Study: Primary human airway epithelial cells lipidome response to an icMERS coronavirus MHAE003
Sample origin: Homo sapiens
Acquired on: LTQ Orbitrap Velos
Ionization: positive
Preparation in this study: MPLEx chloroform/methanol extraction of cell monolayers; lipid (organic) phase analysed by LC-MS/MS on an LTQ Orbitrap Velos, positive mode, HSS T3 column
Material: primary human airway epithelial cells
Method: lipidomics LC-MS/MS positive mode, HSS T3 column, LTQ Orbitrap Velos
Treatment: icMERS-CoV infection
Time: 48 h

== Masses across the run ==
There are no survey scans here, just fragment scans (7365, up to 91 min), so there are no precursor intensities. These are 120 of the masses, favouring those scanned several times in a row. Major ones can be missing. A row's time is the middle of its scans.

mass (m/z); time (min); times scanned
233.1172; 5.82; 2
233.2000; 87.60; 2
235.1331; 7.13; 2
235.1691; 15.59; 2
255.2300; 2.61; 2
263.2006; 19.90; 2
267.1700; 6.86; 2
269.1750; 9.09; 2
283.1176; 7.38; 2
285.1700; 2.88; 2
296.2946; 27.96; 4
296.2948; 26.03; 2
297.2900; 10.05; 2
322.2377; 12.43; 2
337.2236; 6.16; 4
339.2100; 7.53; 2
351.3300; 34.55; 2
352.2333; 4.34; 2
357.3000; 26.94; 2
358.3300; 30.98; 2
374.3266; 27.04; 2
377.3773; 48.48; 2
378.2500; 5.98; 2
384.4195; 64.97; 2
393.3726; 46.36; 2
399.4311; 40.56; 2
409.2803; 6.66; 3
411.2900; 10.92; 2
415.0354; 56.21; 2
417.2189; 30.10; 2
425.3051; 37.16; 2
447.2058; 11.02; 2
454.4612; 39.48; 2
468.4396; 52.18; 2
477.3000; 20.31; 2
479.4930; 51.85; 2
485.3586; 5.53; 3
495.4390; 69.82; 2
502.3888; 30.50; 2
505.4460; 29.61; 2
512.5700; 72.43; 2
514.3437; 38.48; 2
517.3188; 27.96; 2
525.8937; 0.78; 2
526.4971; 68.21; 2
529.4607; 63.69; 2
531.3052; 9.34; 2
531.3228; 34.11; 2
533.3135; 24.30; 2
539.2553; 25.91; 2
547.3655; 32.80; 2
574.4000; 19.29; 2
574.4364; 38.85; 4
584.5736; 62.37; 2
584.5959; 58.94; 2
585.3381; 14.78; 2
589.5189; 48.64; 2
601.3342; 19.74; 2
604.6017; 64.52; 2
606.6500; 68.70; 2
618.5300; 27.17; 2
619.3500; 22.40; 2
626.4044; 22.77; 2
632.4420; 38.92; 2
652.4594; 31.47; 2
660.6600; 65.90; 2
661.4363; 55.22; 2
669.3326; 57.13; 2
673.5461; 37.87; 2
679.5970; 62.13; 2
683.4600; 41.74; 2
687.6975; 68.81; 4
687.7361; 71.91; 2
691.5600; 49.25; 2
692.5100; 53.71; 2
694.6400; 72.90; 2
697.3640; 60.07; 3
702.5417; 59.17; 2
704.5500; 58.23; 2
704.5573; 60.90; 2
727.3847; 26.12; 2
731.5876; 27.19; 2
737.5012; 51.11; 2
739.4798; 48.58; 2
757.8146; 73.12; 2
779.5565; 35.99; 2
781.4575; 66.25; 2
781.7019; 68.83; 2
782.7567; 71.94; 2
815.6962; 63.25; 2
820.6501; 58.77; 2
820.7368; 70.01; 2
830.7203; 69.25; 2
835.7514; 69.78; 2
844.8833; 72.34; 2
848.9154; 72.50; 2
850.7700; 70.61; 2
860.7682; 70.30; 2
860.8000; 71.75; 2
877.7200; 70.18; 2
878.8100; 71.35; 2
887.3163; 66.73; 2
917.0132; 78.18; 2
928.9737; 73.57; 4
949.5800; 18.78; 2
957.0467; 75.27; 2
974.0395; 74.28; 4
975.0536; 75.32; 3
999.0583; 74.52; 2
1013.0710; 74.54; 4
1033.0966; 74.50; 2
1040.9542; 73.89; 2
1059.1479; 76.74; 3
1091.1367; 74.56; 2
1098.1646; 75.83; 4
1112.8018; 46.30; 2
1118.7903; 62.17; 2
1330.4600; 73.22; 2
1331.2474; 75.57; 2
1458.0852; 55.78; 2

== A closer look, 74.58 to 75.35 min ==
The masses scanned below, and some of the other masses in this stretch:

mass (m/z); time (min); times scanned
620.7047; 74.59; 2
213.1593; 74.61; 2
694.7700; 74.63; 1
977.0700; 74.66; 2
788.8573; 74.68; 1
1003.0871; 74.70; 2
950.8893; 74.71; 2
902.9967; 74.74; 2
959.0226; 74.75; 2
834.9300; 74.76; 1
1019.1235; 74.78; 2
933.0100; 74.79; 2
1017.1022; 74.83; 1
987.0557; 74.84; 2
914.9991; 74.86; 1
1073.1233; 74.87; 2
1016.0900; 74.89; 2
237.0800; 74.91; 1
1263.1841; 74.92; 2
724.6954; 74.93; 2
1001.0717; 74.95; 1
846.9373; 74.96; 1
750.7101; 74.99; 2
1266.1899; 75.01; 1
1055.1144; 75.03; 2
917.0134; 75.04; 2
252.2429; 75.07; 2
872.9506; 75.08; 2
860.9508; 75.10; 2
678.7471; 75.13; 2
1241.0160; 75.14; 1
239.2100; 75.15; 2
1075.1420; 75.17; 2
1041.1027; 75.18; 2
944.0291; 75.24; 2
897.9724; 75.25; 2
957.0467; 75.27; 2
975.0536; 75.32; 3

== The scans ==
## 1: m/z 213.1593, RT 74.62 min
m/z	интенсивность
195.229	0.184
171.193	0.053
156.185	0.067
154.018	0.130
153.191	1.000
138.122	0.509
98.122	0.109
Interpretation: Likely formula C11H20N2O2 ([M+H]+, ion C11H21N2O2+). Much of the strong signal is not assigned to this ion.

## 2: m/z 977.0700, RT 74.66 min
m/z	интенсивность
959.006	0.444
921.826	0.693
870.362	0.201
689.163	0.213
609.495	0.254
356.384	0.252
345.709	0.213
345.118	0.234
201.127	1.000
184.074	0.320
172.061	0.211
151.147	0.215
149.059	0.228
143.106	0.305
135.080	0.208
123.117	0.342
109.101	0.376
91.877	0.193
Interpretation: Fragments with one fitting formula: 123.117 C9H15+, 109.101 C8H13+.

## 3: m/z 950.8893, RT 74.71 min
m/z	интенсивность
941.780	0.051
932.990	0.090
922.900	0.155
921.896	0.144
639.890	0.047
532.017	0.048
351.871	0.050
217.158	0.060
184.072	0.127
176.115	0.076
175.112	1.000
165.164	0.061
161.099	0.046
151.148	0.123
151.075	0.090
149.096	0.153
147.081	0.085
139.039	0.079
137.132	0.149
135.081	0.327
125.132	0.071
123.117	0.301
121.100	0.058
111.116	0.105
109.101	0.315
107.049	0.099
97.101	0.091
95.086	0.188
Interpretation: Mass differences fit CO to 922.900. Fragments with one fitting formula: 165.164 C12H21+, 151.148 C11H19+, 137.132 C10H17+, 125.132 C9H17+, 123.117 C9H15+, 111.116 C8H15+, 109.101 C8H13+, 97.101 C7H13+, 95.086 C7H11+.

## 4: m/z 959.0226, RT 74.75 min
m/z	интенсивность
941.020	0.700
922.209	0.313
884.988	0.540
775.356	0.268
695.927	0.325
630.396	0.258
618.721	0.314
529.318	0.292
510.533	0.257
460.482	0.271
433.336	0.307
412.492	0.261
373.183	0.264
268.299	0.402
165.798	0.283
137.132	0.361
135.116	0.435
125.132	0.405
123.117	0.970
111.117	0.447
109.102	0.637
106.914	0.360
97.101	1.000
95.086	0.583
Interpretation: Ion formula probably C65H132NO2+.
Fragment ions: 941.020 = C65H130NO+ (loss of H2O); 884.988 = C62H126N+ (loss of C3H6O2); 268.299 = C18H38N+; 137.132 = C10H17+; 135.116 = C10H15+; 125.132 = C9H17+; 123.117 = C9H15+; 111.117 = C8H15+; 109.102 = C8H13+; 97.101 = C7H13+; 95.086 = C7H11+

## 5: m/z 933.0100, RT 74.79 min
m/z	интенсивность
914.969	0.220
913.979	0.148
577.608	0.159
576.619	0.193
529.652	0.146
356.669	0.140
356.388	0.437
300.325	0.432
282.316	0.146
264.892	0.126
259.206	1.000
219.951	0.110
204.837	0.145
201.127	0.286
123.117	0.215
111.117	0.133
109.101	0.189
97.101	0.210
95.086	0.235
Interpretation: Fragments with one fitting formula: 123.117 C9H15+, 111.117 C8H15+, 109.101 C8H13+, 97.101 C7H13+, 95.086 C7H11+.

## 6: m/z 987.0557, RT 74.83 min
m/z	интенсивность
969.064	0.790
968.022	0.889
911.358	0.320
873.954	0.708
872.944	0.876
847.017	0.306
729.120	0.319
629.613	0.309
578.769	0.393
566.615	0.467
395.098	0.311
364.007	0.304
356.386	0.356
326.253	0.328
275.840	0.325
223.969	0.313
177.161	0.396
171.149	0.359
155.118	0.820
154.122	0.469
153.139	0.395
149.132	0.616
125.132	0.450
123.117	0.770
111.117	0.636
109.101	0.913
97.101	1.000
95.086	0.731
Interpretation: Fragments with one fitting formula: 153.139 C9H17N2+, 149.132 C11H17+, 125.132 C9H17+, 123.117 C9H15+, 111.117 C8H15+, 109.101 C8H13+, 97.101 C7H13+, 95.086 C7H11+.

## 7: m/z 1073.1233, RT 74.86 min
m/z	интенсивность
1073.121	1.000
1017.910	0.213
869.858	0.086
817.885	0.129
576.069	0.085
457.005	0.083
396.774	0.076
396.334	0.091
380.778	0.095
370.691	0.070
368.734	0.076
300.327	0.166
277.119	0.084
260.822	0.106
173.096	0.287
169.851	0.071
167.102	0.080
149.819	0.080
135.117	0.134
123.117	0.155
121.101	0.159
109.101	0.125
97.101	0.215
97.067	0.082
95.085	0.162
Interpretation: Fragments with one fitting formula: 135.117 C10H15+, 123.117 C9H15+, 121.101 C9H13+, 109.101 C8H13+, 97.101 C7H13+, 95.085 C7H11+.

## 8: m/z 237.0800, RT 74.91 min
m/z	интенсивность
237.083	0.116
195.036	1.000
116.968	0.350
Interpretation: Reads as inorganic or metal-containing ion.

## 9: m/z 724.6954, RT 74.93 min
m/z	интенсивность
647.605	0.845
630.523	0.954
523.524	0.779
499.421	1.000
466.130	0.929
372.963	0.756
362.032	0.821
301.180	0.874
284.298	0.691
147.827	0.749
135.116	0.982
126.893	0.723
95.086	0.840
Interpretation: Ion formula probably C49H90NO2+.

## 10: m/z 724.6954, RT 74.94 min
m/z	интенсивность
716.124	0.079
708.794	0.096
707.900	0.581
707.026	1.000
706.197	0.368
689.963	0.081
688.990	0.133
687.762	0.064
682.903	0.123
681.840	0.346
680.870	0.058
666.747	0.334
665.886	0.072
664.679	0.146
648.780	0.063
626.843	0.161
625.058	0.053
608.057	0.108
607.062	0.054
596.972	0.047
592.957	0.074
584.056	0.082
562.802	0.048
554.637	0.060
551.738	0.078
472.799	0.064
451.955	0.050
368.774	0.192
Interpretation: Ion formula probably C49H90NO2+. A better scan would help confirm this.

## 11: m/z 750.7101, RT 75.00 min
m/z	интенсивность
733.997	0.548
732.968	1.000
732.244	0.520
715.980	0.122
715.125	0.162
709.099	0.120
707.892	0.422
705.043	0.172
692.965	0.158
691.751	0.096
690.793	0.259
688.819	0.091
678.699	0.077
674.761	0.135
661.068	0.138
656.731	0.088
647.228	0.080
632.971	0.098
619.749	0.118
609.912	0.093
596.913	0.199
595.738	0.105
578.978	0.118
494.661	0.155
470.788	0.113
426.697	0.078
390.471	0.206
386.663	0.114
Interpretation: Ion formula probably C51H92NO2+.

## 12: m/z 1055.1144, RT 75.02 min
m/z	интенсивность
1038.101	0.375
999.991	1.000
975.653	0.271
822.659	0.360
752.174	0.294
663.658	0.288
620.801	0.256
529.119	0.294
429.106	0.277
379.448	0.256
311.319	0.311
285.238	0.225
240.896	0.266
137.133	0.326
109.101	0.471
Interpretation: Fragments with one fitting formula: 137.133 C10H17+, 109.101 C8H13+.

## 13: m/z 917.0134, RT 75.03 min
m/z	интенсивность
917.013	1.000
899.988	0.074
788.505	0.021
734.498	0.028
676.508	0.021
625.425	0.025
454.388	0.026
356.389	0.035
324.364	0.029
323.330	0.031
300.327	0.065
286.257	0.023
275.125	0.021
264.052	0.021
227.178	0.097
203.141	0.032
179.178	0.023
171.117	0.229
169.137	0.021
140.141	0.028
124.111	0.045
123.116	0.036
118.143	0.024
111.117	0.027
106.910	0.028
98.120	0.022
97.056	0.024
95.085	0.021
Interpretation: Mass differences fit NH3 to 899.988. Fragments with one fitting formula: 171.117 C13H15+, 123.116 C9H15+, 111.117 C8H15+, 95.085 C7H11+.

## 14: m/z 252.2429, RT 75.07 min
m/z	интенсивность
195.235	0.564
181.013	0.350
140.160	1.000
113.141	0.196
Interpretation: Ion formula C15H30N3+; adduct and structure open. A better scan would help confirm this. Much of the strong signal is not assigned to this ion.

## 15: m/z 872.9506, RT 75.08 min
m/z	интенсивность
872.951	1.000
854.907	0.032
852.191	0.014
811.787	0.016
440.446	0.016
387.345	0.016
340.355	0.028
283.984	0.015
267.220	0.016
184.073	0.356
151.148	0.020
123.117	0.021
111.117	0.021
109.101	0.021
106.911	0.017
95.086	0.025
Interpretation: Fragments with one fitting formula: 151.148 C11H19+, 123.117 C9H15+, 111.117 C8H15+, 109.101 C8H13+, 95.086 C7H11+.

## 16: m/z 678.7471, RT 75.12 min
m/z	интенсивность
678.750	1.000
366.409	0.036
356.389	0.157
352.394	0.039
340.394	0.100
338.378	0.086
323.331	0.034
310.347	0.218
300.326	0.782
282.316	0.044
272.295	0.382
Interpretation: Tentative formulas, best first: C46H96NO+, score 0.72. Under C46H96NO+: fragments: 366.409 C25H52N+, 356.389 C23H50NO+, 352.394 C24H50N+, 340.394 C23H50N+, 338.378 C23H48N+, 323.331 C22H43O+, 310.347 C21H44N+, 300.326 C19H42NO+, 282.316 C19H40N+, 272.295 C17H38NO+.

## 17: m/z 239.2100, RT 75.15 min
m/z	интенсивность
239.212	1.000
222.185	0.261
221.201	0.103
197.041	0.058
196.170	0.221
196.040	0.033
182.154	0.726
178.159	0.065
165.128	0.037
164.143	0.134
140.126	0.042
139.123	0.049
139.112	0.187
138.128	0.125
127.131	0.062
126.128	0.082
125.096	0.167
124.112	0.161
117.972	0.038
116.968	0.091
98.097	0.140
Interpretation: Likely formula C14H26N2O ([M+H]+, ion C14H27N2O+).
Fragment ions: 239.212 = C14H27N2O+ (precursor); 222.185 = C14H24NO+ (loss of NH3); 221.201 = C14H25N2+ (loss of H2O); 196.170 = C12H22NO+ (loss of C2H5N); 182.154 = C11H20NO+ (loss of C3H7N); 178.159 = C12H20N+ (loss of C2H7NO); 165.128 = C11H17O+ (loss of C3H10N2); 164.143 = C11H18N+ (loss of C3H9NO); 139.123 = C8H15N2+ (loss of C6H12O); 139.112 = C9H15O+ (loss of C5H12N2); 138.128 = C9H16N+ (loss of C5H11NO); 126.128 = C8H16N+ (loss of C6H11NO); 125.096 = C8H13O+ (loss of C6H14N2); 124.112 = C8H14N+ (loss of C6H13NO); 98.097 = C6H12N+ (loss of C8H15NO)

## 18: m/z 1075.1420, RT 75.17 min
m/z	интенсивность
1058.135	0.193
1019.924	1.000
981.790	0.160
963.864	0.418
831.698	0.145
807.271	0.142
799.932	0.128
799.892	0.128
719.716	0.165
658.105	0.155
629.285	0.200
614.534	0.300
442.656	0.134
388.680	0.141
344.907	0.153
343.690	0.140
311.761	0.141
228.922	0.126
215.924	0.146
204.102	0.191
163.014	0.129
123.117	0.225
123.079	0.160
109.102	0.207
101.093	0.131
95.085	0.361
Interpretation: Fragments with one fitting formula: 123.117 C9H15+, 109.102 C8H13+, 95.085 C7H11+.

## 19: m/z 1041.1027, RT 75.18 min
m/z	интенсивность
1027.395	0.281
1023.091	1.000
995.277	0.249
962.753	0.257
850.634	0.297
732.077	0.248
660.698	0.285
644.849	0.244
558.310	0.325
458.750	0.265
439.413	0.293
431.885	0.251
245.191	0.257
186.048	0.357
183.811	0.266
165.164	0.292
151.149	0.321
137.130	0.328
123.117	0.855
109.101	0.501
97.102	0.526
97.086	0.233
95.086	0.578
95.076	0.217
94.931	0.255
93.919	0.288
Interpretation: Mass differences fit H2O to 1023.091. Fragments with one fitting formula: 165.164 C12H21+, 123.117 C9H15+, 109.101 C8H13+, 97.102 C7H13+, 95.086 C7H11+.

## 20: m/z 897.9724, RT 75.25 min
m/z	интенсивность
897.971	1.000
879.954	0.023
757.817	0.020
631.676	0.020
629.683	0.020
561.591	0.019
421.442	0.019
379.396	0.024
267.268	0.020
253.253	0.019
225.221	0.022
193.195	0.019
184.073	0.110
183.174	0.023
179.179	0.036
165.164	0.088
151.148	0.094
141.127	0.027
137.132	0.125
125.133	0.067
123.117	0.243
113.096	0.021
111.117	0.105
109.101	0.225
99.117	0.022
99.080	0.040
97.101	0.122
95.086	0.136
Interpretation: Fragments with one fitting formula: 165.164 C12H21+, 151.148 C11H19+, 137.132 C10H17+, 125.133 C9H17+, 123.117 C9H15+, 111.117 C8H15+, 109.101 C8H13+, 99.117 C7H15+, 97.101 C7H13+, 95.086 C7H11+.

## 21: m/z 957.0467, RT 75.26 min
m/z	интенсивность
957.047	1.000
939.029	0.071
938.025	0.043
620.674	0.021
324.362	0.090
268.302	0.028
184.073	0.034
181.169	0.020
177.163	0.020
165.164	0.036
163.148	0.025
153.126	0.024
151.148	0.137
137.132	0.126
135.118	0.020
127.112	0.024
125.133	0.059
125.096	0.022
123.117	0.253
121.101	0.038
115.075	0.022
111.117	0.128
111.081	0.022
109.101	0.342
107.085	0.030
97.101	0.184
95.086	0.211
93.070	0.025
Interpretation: Fragments with one fitting formula: 165.164 C12H21+, 163.148 C12H19+, 151.148 C11H19+, 137.132 C10H17+, 135.118 C10H15+, 125.133 C9H17+, 123.117 C9H15+, 121.101 C9H13+, 111.117 C8H15+, 109.101 C8H13+, 97.101 C7H13+, 95.086 C7H11+, 93.070 C7H9+.

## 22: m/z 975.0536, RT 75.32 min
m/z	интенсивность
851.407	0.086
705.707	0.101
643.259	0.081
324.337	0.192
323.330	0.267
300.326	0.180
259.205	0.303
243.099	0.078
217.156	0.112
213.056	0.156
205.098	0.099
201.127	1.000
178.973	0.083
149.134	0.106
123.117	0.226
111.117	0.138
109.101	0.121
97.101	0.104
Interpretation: Fragments with one fitting formula: 123.117 C9H15+, 111.117 C8H15+, 109.101 C8H13+, 97.101 C7H13+.

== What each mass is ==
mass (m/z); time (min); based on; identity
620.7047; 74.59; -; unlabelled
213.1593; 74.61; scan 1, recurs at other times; probably C11H20N2O2 [M+H]+ (the spectrum may be mixed) (perhaps background, or a peak's tail)
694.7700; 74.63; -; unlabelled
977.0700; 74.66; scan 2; unlabelled
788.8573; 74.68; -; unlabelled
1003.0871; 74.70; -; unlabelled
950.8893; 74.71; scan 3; unlabelled
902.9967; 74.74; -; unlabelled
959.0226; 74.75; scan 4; tentatively C65H132NO2+
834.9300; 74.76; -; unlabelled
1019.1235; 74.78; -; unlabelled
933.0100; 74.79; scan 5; unlabelled
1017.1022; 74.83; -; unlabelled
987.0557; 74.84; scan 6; unlabelled
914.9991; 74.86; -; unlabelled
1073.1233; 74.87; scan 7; unlabelled
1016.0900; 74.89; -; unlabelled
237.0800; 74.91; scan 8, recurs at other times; probably an inorganic or metal-containing ion (perhaps background, or a peak's tail)
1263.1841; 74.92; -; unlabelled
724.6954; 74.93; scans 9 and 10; tentatively C49H90NO2+
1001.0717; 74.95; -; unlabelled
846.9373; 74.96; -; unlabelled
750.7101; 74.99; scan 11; tentatively C51H92NO2+
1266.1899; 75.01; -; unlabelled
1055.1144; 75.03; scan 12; unlabelled
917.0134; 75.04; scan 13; unlabelled
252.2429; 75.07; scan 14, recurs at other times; probably C15H30N3+ (the spectrum may be mixed) (perhaps background, or a peak's tail)
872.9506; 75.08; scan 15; unlabelled
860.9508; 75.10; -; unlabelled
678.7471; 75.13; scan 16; unlabelled
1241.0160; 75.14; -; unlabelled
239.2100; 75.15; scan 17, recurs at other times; probably C14H26N2O [M+H]+ (perhaps background, or a peak's tail)
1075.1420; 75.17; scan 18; unlabelled
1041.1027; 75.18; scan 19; unlabelled
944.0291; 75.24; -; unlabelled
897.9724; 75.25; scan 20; unlabelled
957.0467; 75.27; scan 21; unlabelled
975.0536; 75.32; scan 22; unlabelled